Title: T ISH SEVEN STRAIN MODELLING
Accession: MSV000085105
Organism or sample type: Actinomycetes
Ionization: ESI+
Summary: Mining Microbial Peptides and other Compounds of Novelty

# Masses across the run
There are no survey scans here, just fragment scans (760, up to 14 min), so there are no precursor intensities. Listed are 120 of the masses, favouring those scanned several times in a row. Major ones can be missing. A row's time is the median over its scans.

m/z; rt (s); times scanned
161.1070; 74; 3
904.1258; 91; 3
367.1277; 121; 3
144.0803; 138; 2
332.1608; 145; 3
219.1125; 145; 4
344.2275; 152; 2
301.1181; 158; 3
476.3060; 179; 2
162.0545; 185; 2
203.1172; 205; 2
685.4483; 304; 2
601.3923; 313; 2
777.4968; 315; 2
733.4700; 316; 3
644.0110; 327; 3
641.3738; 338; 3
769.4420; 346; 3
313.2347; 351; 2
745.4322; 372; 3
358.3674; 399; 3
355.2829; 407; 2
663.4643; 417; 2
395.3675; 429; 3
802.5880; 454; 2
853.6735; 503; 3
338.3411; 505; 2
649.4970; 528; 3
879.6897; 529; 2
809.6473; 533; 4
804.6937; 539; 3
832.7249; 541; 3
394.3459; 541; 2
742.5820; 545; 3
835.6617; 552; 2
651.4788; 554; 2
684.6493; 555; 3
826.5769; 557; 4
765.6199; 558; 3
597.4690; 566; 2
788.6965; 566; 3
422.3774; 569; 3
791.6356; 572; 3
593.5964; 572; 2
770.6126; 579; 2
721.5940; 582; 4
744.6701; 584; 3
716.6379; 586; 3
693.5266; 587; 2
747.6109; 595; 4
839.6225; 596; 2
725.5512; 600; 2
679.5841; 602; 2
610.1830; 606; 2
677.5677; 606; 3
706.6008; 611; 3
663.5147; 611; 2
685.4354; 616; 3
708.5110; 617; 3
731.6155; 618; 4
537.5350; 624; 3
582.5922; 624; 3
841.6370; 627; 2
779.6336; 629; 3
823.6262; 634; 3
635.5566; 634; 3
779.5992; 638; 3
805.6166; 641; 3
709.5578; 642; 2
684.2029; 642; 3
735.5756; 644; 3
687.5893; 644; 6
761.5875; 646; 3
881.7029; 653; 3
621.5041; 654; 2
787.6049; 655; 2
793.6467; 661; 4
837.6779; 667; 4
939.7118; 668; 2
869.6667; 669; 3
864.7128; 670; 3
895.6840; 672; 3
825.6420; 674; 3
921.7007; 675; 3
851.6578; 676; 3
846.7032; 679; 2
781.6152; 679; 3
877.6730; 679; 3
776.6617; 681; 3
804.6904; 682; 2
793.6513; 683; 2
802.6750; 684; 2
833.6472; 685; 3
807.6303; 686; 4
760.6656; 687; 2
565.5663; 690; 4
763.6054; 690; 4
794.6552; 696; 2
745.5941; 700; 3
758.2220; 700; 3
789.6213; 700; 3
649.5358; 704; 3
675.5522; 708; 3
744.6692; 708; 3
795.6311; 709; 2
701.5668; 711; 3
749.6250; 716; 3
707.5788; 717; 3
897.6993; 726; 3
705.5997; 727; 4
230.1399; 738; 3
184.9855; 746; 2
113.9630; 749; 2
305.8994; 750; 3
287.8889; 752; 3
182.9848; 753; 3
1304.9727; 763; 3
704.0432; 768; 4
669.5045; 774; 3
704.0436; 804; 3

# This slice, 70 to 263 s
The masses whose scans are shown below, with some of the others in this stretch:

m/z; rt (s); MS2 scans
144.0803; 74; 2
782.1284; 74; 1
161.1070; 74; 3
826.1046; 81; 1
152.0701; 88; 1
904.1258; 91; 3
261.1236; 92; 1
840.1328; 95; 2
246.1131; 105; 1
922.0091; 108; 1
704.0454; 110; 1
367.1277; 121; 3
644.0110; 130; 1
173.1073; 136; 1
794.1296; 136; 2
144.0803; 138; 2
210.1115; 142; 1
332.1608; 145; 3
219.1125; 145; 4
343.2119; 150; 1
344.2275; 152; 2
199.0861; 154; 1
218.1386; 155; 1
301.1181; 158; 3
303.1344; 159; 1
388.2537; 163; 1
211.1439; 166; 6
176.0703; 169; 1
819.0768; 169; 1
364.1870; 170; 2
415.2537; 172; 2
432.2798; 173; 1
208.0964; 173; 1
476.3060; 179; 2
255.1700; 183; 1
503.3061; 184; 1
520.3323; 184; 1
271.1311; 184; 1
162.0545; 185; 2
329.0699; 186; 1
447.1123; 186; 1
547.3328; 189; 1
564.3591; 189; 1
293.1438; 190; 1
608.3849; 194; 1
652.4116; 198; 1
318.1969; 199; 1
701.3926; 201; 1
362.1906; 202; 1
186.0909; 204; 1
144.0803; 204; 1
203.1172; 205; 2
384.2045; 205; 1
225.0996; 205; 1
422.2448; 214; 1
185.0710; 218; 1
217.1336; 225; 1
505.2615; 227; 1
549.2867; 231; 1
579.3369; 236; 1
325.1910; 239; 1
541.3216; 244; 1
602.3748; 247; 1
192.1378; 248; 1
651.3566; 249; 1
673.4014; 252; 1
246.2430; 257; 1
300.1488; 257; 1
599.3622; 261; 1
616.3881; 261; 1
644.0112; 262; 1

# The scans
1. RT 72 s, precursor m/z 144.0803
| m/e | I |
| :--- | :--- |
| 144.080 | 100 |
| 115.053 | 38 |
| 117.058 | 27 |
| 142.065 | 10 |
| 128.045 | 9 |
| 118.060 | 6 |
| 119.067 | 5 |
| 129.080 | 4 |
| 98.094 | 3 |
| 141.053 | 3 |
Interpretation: Composition C10H10N+; not identified further. A better scan would help confirm this.

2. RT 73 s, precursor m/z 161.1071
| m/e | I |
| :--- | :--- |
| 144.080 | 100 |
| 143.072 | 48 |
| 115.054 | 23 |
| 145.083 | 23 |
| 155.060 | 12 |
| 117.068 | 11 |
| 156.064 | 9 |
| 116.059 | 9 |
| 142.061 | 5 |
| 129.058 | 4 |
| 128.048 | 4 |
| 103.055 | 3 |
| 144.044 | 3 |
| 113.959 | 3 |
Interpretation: [M+H]+ of C10H12N2, probably Tryptamine, NCCc1c[nH]c2ccccc12. (p = 0.82).
Ranked candidates for C10H12N2 [M+H]+: Tryptamine, NCCc1c[nH]c2ccccc12 (0.82); something else (0.18)
Fragment ions: m/z 115.054 C9H7+; m/z 144.080 C10H10N+

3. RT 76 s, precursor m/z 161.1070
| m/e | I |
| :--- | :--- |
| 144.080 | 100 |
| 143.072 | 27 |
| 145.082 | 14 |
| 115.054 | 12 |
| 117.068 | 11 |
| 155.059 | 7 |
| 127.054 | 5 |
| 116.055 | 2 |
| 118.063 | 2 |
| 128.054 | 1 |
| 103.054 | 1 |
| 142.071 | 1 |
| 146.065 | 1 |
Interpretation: [M+H]+ of C10H12N2, probably Tryptamine, NCCc1c[nH]c2ccccc12. (p = 0.83).
Ranked candidates for C10H12N2 [M+H]+: Tryptamine, NCCc1c[nH]c2ccccc12 (0.83); something else (0.17)
Fragment ions: m/z 115.054 C9H7+; m/z 144.080 C10H10N+

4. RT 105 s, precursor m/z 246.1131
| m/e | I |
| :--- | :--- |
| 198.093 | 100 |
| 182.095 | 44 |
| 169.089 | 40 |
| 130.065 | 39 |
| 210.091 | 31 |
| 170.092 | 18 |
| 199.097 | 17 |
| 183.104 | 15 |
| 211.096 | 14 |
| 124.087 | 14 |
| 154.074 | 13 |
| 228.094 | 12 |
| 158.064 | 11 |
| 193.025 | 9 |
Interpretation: Neutral losses: 2 H2O to 210.091, CH2O2 + H2O to 182.095. By mass alone: 130.065 C9H8N+. Possible markers: 130.065 (indole methylene).

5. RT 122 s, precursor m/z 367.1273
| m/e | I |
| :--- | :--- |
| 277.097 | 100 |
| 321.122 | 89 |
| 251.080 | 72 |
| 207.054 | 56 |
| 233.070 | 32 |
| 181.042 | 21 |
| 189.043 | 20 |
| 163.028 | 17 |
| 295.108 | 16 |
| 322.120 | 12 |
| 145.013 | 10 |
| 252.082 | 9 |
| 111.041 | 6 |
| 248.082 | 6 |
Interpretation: Neutral losses: CH2O2 to 321.122. Tentative formulas, best first: C20H19N2O5+, score 0.79. If right, neutral C20H18N2O5, [M+H]+. Assuming C20H19N2O5+: peaks explained: 321.122 C19H17N2O3+, 295.108 C17H15N2O3+, 277.097 C17H13N2O2+, 251.080 C15H11N2O2+, 233.070 C15H9N2O+, 207.054 C13H7N2O+, 145.013 C5H5O5+.

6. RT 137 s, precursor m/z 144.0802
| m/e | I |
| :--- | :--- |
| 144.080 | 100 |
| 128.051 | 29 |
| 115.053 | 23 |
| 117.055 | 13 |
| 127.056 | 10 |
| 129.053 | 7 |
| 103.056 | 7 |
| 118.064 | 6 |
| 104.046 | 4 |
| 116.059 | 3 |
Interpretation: Composition C10H10N+; not identified further. A better scan would help confirm this.

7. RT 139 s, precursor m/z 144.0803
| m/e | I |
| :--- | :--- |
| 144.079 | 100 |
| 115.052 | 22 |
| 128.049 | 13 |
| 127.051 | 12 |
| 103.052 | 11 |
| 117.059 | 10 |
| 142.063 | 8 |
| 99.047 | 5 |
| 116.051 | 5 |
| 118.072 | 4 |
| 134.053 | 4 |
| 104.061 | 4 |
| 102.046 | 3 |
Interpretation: Composition C10H10N+; not identified further. A better scan would help confirm this.

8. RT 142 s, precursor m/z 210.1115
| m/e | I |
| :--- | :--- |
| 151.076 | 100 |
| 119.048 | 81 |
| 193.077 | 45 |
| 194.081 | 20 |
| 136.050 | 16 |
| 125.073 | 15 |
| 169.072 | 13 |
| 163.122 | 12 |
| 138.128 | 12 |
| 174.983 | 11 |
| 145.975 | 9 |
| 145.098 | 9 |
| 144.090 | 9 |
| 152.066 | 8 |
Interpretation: Ion C11H16NO3+, likely [M+H]+ of C11H15NO3; structure open. (p = 0.78).
Fragment ions: m/z 119.048 C8H7O+; m/z 138.128 C9H16N+; m/z 151.076 C9H11O2+

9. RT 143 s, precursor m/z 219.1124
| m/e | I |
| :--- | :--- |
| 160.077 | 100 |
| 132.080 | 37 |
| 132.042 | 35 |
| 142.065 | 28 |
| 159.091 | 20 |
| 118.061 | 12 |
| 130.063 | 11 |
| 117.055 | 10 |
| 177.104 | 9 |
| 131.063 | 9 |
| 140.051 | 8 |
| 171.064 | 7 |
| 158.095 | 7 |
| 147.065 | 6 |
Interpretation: Ion formula probably C12H15N2O2+. A better scan would help confirm this.

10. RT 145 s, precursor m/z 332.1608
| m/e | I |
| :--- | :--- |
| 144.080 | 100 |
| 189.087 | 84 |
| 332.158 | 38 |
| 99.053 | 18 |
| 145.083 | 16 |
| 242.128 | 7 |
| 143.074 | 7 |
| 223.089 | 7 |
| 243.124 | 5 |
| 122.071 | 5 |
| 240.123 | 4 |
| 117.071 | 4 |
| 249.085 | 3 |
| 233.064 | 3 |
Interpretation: By mass alone: 144.080 C10H10N+. Tentative formulas, best first: C17H22N3O4+, score 0.50.

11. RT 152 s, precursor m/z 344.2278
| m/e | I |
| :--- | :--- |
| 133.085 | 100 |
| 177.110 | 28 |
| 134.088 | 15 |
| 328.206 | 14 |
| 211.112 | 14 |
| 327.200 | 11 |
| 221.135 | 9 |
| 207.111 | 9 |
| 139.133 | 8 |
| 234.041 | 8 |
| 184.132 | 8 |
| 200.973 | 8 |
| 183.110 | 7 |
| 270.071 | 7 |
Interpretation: Tentatively heptaethylene glycol, OCCOCCOCCOCCOCCOCCOCCO (C14H30O8, [M+NH4]+). (p = 0.56).
Ranked candidates for C14H30O8 [M+NH4]+: heptaethylene glycol, OCCOCCOCCOCCOCCOCCOCCO (0.56); something else (0.44)
Fragment ions: m/z 133.085 C6H13O3+; m/z 184.132 C10H18NO2+; m/z 327.200 C14H31O8+

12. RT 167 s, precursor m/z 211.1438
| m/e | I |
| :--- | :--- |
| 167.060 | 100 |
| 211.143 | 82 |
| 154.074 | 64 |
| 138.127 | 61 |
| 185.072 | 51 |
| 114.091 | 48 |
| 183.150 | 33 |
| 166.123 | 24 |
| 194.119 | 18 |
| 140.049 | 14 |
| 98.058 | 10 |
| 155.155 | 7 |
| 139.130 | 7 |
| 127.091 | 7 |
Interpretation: Ion formula probably C11H19N2O2+. (p = 0.64).
Fragment ions: m/z 114.091 C6H12NO+; m/z 138.127 C9H16N+; m/z 155.155 C9H19N2+; m/z 166.123 C10H16NO+; m/z 183.150 C10H19N2O+; m/z 194.119 C11H16NO2+; m/z 211.143 C11H19N2O2+ (precursor)

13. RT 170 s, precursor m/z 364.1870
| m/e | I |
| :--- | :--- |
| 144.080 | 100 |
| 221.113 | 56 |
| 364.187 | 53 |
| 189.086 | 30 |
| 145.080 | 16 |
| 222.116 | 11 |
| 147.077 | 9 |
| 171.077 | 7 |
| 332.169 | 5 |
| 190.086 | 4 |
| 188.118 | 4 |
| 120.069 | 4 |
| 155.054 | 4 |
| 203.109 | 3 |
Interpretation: Tentative formulas, best first: C18H26N3O5+, score 0.15.

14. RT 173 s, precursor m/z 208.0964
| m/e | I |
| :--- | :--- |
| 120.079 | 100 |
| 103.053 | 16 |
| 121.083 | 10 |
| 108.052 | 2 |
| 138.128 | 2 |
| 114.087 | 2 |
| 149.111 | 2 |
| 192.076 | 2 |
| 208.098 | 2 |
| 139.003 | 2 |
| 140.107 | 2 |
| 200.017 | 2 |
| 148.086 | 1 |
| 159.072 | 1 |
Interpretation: Ion C11H14NO3+, likely [M+H]+ of C11H13NO3; structure open. A better scan would help confirm this. (p = 0.85).
Ranked candidates for C11H13NO3 [M+H]+: N-acetylphenylalanine, CC(=O)NC(Cc1ccccc1)C(=O)O (0.23); something else (0.77)
Fragment ions: m/z 103.053 C8H7+; m/z 120.079 C8H10N+; m/z 208.098 C11H14NO3+ (precursor)

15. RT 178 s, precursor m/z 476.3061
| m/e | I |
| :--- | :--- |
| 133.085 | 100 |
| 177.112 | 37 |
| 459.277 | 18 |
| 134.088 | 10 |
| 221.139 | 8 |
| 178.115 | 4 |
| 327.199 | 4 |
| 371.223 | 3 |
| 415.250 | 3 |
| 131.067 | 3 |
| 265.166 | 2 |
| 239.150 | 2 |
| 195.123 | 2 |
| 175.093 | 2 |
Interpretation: [M+NH4]+ of C20H42O11, probably decaethylene glycol, OCCOCCOCCOCCOCCOCCOCCOCCOCCOCCO. (p = 0.86).
Ranked candidates for C20H42O11 [M+NH4]+: decaethylene glycol, OCCOCCOCCOCCOCCOCCOCCOCCOCCOCCO (0.86); something else (0.14)
Fragment ions: m/z 133.085 C6H13O3+; m/z 177.112 C8H17O4+; m/z 221.139 C10H21O5+; m/z 459.277 C20H43O11+

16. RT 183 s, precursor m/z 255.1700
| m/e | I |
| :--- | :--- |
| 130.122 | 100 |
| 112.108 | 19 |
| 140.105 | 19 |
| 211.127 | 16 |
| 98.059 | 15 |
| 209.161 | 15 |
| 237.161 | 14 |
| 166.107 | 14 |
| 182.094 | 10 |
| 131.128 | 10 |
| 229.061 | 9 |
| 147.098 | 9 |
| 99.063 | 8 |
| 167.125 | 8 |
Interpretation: Ion C13H23N2O3+, likely [M+H]+ of C13H22N2O3; structure open. (p = 0.77).
Fragment ions: m/z 98.059 C5H8NO+; m/z 130.122 C7H16NO+; m/z 237.161 C13H21N2O2+

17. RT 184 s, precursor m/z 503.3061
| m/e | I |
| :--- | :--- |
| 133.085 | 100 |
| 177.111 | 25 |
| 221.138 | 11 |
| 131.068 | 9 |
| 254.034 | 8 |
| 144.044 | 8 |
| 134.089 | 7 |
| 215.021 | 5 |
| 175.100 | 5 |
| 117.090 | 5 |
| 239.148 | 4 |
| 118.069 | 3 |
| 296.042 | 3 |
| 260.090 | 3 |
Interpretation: [M+H]+ of C22H46O12, probably undecaethylene glycol, OCCOCCOCCOCCOCCOCCOCCOCCOCCOCCOCCO. (p = 0.83). Class: Organooxygen compounds.
Ranked candidates for C22H46O12 [M+H]+: undecaethylene glycol, OCCOCCOCCOCCOCCOCCOCCOCCOCCOCCOCCO (0.83); something else (0.17)
Fragment ions: m/z 117.090 C6H13O2+; m/z 133.085 C6H13O3+; m/z 177.111 C8H17O4+; m/z 221.138 C10H21O5+

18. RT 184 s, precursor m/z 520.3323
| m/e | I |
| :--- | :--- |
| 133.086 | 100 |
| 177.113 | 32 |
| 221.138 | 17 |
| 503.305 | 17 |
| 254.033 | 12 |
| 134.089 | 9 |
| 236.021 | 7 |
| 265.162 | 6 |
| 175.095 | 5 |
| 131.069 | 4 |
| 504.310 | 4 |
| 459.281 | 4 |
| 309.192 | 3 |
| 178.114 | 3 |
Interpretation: Appears at about the same time as scan 17, and together they fit one molecule, C22H46O12, as [M+H]+ there and [M+NH4]+ here. [M+NH4]+ of C22H46O12, probably undecaethylene glycol, OCCOCCOCCOCCOCCOCCOCCOCCOCCOCCOCCO. (p = 0.82). Class: Organooxygen compounds.
Ranked candidates for C22H46O12 [M+NH4]+: undecaethylene glycol, OCCOCCOCCOCCOCCOCCOCCOCCOCCOCCOCCO (0.82); something else (0.18)
Fragment ions: m/z 131.069 C6H11O3+; m/z 133.086 C6H13O3+; m/z 175.095 C8H15O4+; m/z 177.113 C8H17O4+; m/z 221.138 C10H21O5+; m/z 265.162 C12H25O6+; m/z 503.305 C22H47O12+

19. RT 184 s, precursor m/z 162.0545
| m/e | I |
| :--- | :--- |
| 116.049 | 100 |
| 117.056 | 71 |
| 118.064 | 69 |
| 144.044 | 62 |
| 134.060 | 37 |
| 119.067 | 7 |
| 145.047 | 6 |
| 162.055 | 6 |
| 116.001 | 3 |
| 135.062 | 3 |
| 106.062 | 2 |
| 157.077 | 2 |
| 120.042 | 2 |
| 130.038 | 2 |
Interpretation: [M+H]+ of C9H7NO2, probably 2,4-Quinolinediol, Oc1cc(O)c2ccccc2n1. (p = 0.76).
Ranked candidates for C9H7NO2 [M+H]+: 2,4-Quinolinediol, Oc1cc(O)c2ccccc2n1 (0.76); something else (0.24)
Fragment ions: m/z 116.049 C8H6N+; m/z 118.064 C8H8N+; m/z 134.060 C8H8NO+; m/z 144.044 C9H6NO+; m/z 162.055 C9H8NO2+ (precursor)

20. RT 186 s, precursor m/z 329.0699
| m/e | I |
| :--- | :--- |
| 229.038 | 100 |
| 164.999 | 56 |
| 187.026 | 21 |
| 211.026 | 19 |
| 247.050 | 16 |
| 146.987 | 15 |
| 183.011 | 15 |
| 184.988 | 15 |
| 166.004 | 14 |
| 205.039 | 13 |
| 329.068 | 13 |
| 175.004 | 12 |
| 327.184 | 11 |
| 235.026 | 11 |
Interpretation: Neutral losses: C6H10O4 to 183.011. Tentative formulas, best first: C15H13N4O3S+, score 0.47.

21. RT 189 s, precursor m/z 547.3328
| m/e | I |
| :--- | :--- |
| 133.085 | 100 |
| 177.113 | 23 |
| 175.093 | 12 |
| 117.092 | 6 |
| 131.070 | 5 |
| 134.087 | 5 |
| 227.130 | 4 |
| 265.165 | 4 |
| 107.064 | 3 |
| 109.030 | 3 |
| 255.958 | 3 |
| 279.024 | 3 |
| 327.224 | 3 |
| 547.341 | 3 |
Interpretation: [M+H]+ of C24H50O13, probably dodecaethylene glycol, OCCOCCOCCOCCOCCOCCOCCOCCOCCOCCOCCOCCO. (p = 0.82).
Ranked candidates for C24H50O13 [M+H]+: dodecaethylene glycol, OCCOCCOCCOCCOCCOCCOCCOCCOCCOCCOCCOCCO (0.82); OCCOCCOCCOCCOCCOCCCCOCCOCCOCCOCCOCCOO (0.03); something else (0.15)
Fragment ions: m/z 117.092 C6H13O2+; m/z 131.070 C6H11O3+; m/z 133.085 C6H13O3+; m/z 177.113 C8H17O4+

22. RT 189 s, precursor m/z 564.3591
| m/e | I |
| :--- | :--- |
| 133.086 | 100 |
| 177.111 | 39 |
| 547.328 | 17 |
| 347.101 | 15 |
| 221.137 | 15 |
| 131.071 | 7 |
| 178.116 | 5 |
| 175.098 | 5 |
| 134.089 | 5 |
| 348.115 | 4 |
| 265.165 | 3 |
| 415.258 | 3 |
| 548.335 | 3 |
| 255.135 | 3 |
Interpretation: Appears at about the same time as scan 21, and together they fit one molecule, C24H50O13, as [M+H]+ there and [M+NH4]+ here. [M+NH4]+ of C24H50O13, probably dodecaethylene glycol, OCCOCCOCCOCCOCCOCCOCCOCCOCCOCCOCCOCCO. (p = 0.86).
Ranked candidates for C24H50O13 [M+NH4]+: dodecaethylene glycol, OCCOCCOCCOCCOCCOCCOCCOCCOCCOCCOCCOCCO (0.86); something else (0.14)
Fragment ions: m/z 131.071 C6H11O3+; m/z 133.086 C6H13O3+; m/z 177.111 C8H17O4+; m/z 221.137 C10H21O5+; m/z 547.328 C24H51O13+

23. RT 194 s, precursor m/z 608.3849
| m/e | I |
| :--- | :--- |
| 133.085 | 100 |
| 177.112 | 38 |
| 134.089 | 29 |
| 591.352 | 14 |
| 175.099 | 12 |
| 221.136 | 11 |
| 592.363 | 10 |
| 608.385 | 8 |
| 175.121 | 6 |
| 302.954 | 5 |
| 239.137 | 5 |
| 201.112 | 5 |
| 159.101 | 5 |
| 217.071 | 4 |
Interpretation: [M+NH4]+ of C26H54O14, probably HO-PEG13-OH, OCCOCCOCCOCCOCCOCCOCCOCCOCCOCCOCCOCCOCCO. (p = 0.79).
Ranked candidates for C26H54O14 [M+NH4]+: HO-PEG13-OH, OCCOCCOCCOCCOCCOCCOCCOCCOCCOCCOCCOCCOCCO (0.79); something else (0.21)
Fragment ions: m/z 133.085 C6H13O3+; m/z 159.101 C8H15O3+; m/z 177.112 C8H17O4+; m/z 201.112 C10H17O4+; m/z 217.071 C9H13O6+; m/z 221.136 C10H21O5+; m/z 608.385 C26H58NO14+ (precursor)

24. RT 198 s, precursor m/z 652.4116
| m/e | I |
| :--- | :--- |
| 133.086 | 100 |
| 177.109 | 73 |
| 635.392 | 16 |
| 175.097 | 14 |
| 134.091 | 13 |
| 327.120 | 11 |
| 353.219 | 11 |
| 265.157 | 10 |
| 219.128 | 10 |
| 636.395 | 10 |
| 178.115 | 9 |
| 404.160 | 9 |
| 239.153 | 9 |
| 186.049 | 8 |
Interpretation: [M+NH4]+ of C28H58O15, probably HO-PEG14-OH, OCCOCCOCCOCCOCCOCCOCCOCCOCCOCCOCCOCCOCCOCCO. (p = 0.83).
Ranked candidates for C28H58O15 [M+NH4]+: HO-PEG14-OH, OCCOCCOCCOCCOCCOCCOCCOCCOCCOCCOCCOCCOCCOCCO (0.83); something else (0.17)
Fragment ions: m/z 133.086 C6H13O3+; m/z 175.097 C8H15O4+; m/z 265.157 C19H21O+; m/z 327.120 C19H19O5+

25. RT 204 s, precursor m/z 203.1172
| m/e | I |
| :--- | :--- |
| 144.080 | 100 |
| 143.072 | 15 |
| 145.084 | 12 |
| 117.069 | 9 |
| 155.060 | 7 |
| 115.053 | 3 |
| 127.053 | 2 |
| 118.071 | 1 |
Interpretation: [M+H]+, C12H14N2O, CC(=O)NCCc1c[nH]c2ccccc12, N-Acetyltryptamine [level 2].
Fragment ions: m/z 115.053 C9H7+; m/z 117.069 C9H9+; m/z 127.053 C10H7+; m/z 144.080 C10H10N+; m/z 155.060 C10H7N2+

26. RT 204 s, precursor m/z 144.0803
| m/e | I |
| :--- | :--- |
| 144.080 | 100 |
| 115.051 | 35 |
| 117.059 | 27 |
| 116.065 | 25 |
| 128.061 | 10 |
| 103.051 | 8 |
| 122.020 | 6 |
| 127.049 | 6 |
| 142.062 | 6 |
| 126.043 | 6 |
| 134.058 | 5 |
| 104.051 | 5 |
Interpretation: Composition C10H10N+; not identified further. A better scan would help confirm this.

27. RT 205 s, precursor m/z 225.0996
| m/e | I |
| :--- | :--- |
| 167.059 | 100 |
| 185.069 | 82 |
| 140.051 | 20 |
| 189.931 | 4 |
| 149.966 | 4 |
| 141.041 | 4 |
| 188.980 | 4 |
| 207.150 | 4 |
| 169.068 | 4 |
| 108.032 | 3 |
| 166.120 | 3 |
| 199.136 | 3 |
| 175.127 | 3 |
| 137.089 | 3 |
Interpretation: Appears at about the same time as scan 25, and the two masses fit one molecule, C12H14N2O, as [M+H]+ there and [M+Na]+ here. That would make the ion C12H14N2NaO+.

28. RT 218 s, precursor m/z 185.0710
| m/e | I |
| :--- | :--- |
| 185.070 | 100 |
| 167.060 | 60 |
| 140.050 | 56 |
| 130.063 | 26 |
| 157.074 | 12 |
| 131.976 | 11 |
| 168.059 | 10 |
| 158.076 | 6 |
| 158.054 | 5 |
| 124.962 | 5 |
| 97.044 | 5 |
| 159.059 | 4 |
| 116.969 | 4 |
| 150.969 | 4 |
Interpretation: Neutral losses: H2O to 167.060, CH3NO to 140.050.

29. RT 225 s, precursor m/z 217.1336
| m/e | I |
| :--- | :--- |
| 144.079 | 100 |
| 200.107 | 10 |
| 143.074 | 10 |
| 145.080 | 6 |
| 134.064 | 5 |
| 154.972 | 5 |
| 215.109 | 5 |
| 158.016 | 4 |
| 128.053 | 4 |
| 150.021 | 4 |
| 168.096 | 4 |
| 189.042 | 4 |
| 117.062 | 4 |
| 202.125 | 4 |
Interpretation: Composition C13H17N2O+; not identified further. A better scan would help confirm this. Some main peaks are unassigned, so the spectrum may be mixed.

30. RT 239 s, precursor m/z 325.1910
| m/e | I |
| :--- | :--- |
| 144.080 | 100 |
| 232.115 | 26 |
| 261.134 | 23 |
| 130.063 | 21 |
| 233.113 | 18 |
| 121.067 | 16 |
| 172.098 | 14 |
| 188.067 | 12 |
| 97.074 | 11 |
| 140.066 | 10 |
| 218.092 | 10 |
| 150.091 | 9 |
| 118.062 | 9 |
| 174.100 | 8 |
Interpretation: Ion formula probably C20H25N2O2+.

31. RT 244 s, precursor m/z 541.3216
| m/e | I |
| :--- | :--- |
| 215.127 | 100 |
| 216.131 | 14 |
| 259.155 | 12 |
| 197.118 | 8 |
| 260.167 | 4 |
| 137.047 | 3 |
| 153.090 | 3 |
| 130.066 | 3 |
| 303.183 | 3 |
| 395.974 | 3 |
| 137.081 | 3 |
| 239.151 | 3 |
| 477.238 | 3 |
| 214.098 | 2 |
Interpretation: Ion formula probably C25H49O12+. This ion alone may not settle the call. (p = 0.53).
Fragment ions: m/z 197.118 C11H17O3+; m/z 215.127 C11H19O4+; m/z 259.155 C13H23O5+

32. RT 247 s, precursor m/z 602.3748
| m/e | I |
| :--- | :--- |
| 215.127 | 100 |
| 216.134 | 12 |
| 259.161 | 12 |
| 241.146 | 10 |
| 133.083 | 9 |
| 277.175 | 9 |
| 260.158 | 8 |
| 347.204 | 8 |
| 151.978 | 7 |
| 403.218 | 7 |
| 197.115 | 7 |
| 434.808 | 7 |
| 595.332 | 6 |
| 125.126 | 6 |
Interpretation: Ion C27H56NO13+, likely [M+NH4]+ of C27H52O13; structure open. A better scan would help confirm this. (p = 0.91).
Ranked candidates for C27H52O13 [M+NH4]+: O=C(O)CCCCCCCC(=O)OCCOCCOCCOCCOCCOCCOCCOCCOCCO (in silico) (0.13); O=C(CCCCCCCC(=O)OCCOCCOCCOCCOCCO)OCCOCCOCCOCCO (in silico) (0.06); something else (0.81)
Fragment ions: m/z 197.115 C11H17O3+; m/z 215.127 C11H19O4+; m/z 403.218 C16H35O11+

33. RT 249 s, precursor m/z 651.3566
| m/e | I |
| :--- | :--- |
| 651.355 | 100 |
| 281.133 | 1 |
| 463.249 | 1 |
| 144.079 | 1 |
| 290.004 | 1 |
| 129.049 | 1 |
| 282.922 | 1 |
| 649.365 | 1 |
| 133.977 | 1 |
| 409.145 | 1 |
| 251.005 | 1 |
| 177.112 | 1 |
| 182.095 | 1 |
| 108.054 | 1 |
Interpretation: Composition C29H56NaO14+; not identified further. This ion alone may not settle the call.

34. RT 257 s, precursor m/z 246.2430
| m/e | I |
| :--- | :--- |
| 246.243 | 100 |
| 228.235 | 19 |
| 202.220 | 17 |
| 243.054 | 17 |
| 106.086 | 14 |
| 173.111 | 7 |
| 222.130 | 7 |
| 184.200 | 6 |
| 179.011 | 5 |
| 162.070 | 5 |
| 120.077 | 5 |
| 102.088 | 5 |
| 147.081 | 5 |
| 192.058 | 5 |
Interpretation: Ion formula probably C14H32NO2+.

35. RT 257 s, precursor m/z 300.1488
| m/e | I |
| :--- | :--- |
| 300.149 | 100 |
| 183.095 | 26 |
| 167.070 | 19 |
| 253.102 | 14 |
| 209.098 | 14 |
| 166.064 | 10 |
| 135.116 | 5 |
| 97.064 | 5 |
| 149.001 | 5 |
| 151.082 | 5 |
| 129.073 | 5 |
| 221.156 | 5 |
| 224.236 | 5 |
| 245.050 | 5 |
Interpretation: By mass alone: 135.116 C10H15+.

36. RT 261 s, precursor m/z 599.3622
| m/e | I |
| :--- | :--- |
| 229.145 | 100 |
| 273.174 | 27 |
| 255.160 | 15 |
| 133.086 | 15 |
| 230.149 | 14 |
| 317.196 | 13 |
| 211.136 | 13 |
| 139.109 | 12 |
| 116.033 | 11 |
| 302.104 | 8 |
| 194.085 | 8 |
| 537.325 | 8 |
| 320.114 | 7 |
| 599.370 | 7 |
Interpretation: By mass alone: 116.033 C4H6NO3+. Tentative formulas, best first: C33H51N4O4S+, score 0.09.

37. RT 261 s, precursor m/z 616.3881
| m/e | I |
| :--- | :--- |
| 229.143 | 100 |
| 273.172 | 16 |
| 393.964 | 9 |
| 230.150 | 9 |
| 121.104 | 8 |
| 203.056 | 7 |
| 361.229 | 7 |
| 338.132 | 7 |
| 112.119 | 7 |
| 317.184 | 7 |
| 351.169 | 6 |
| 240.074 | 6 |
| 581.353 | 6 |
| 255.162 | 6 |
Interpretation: Ion C28H58NO13+, likely [M+NH4]+ of C28H54O13; structure open. A better scan would help confirm this. (p = 0.88).
Ranked candidates for C28H54O13 [M+NH4]+: O=C(CCCCCCCCC(=O)OCCOCCOCCOCCOCCO)OCCOCCOCCOCCO (in silico) (0.07); O=C(O)CCCCCCCCC(=O)OCCOCCOCCOCCOCCOCCOCCOCCOCCO (in silico) (0.06); something else (0.87)
Fragment ions: m/z 229.143 C12H21O4+; m/z 581.353 C28H53O12+

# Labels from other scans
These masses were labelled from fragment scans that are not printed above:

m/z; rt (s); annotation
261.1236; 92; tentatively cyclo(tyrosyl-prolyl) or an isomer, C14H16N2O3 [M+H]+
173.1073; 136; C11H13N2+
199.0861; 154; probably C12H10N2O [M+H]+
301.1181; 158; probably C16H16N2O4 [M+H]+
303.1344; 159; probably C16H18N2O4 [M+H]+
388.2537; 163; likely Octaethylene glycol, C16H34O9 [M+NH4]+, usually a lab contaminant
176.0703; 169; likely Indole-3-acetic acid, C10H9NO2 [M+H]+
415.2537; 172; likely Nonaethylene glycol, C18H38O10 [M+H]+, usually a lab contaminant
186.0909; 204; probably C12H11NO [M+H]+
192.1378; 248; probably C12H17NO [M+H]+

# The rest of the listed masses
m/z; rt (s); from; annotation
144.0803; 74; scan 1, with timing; probably [M+H-NH3]+ of the molecule that gives 161.1070 (likely Tryptamine)
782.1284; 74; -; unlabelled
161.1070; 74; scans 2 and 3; likely Tryptamine, C10H12N2 [M+H]+
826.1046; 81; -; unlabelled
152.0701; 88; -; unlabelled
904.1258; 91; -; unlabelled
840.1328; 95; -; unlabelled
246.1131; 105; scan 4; unlabelled
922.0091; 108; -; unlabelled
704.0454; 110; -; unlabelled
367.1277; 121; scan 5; unlabelled
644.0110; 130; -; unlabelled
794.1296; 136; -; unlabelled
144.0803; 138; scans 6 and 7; probably C10H10N+
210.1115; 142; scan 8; probably C11H15NO3 [M+H]+
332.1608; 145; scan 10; unlabelled
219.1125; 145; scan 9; tentatively C12H15N2O2+
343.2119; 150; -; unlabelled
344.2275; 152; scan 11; tentatively heptaethylene glycol, C14H30O8 [M+NH4]+, usually a lab contaminant
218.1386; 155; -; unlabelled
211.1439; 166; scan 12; tentatively C11H19N2O2+
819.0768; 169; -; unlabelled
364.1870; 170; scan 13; unlabelled
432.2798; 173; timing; probably [M+NH4]+ of the molecule that gives 415.2537 (likely Nonaethylene glycol), usually a lab contaminant
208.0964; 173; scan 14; probably C11H13NO3 [M+H]+
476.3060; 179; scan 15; likely decaethylene glycol, C20H42O11 [M+NH4]+, usually a lab contaminant
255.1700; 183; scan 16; probably C13H22N2O3 [M+H]+
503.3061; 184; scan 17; likely undecaethylene glycol, C22H46O12 [M+H]+, usually a lab contaminant
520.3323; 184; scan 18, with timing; probably [M+NH4]+ of the molecule that gives 503.3061 (likely undecaethylene glycol), usually a lab contaminant
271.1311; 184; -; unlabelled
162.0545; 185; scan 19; likely 2,4-Quinolinediol, C9H7NO2 [M+H]+
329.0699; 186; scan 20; unlabelled
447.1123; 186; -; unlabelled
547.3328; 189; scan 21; likely dodecaethylene glycol, C24H50O13 [M+H]+, usually a lab contaminant
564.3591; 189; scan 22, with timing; probably [M+NH4]+ of the molecule that gives 547.3328 (likely dodecaethylene glycol), usually a lab contaminant
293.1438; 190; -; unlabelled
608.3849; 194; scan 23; likely HO-PEG13-OH, C26H54O14 [M+NH4]+, usually a lab contaminant
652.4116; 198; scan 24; likely HO-PEG14-OH, C28H58O15 [M+NH4]+, usually a lab contaminant
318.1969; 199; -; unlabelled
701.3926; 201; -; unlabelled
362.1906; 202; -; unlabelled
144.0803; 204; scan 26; probably C10H10N+
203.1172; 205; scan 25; putatively N-Acetyltryptamine, C12H14N2O [M+H]+
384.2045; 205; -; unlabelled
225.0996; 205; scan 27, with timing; probably [M+Na]+ of the molecule that gives 203.1172 (putatively N-Acetyltryptamine)
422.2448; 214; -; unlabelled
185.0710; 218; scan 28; unlabelled
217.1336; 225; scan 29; probably C13H17N2O+ (the spectrum may be mixed)
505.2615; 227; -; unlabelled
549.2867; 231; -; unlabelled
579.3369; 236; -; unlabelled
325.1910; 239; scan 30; tentatively C20H25N2O2+
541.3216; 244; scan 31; tentatively C25H49O12+
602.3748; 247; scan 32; probably C27H52O13 [M+NH4]+
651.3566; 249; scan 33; probably C29H56NaO14+
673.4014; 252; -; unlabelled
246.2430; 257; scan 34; tentatively C14H32NO2+
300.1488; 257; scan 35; unlabelled
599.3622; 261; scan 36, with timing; probably [M+H]+ of the molecule that gives 616.3881 (C28H54O13)
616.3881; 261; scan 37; probably C28H54O13 [M+NH4]+
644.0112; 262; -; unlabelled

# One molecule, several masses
- At 74 s, 2 masses probably come from one molecule, likely Tryptamine (C10H12N2): 161.1070 [M+H]+ and 144.0803 [M+H-NH3]+.
- At 172 s, 2 masses probably come from one molecule, likely Nonaethylene glycol (C18H38O10), usually a lab contaminant: 415.2537 [M+H]+ and 432.2798 [M+NH4]+.
- At 184 s, 2 masses probably come from one molecule, likely undecaethylene glycol (C22H46O12), usually a lab contaminant: 503.3061 [M+H]+ and 520.3323 [M+NH4]+.
- At 189 s, 2 masses probably come from one molecule, likely dodecaethylene glycol (C24H50O13), usually a lab contaminant: 547.3328 [M+H]+ and 564.3591 [M+NH4]+.
- At 205 s, 2 masses probably come from one molecule, putatively N-Acetyltryptamine (C12H14N2O): 203.1172 [M+H]+ and 225.0996 [M+Na]+.
- At 261 s, 2 masses probably come from one molecule, C28H54O13: 616.3881 [M+NH4]+ and 599.3622 [M+H]+.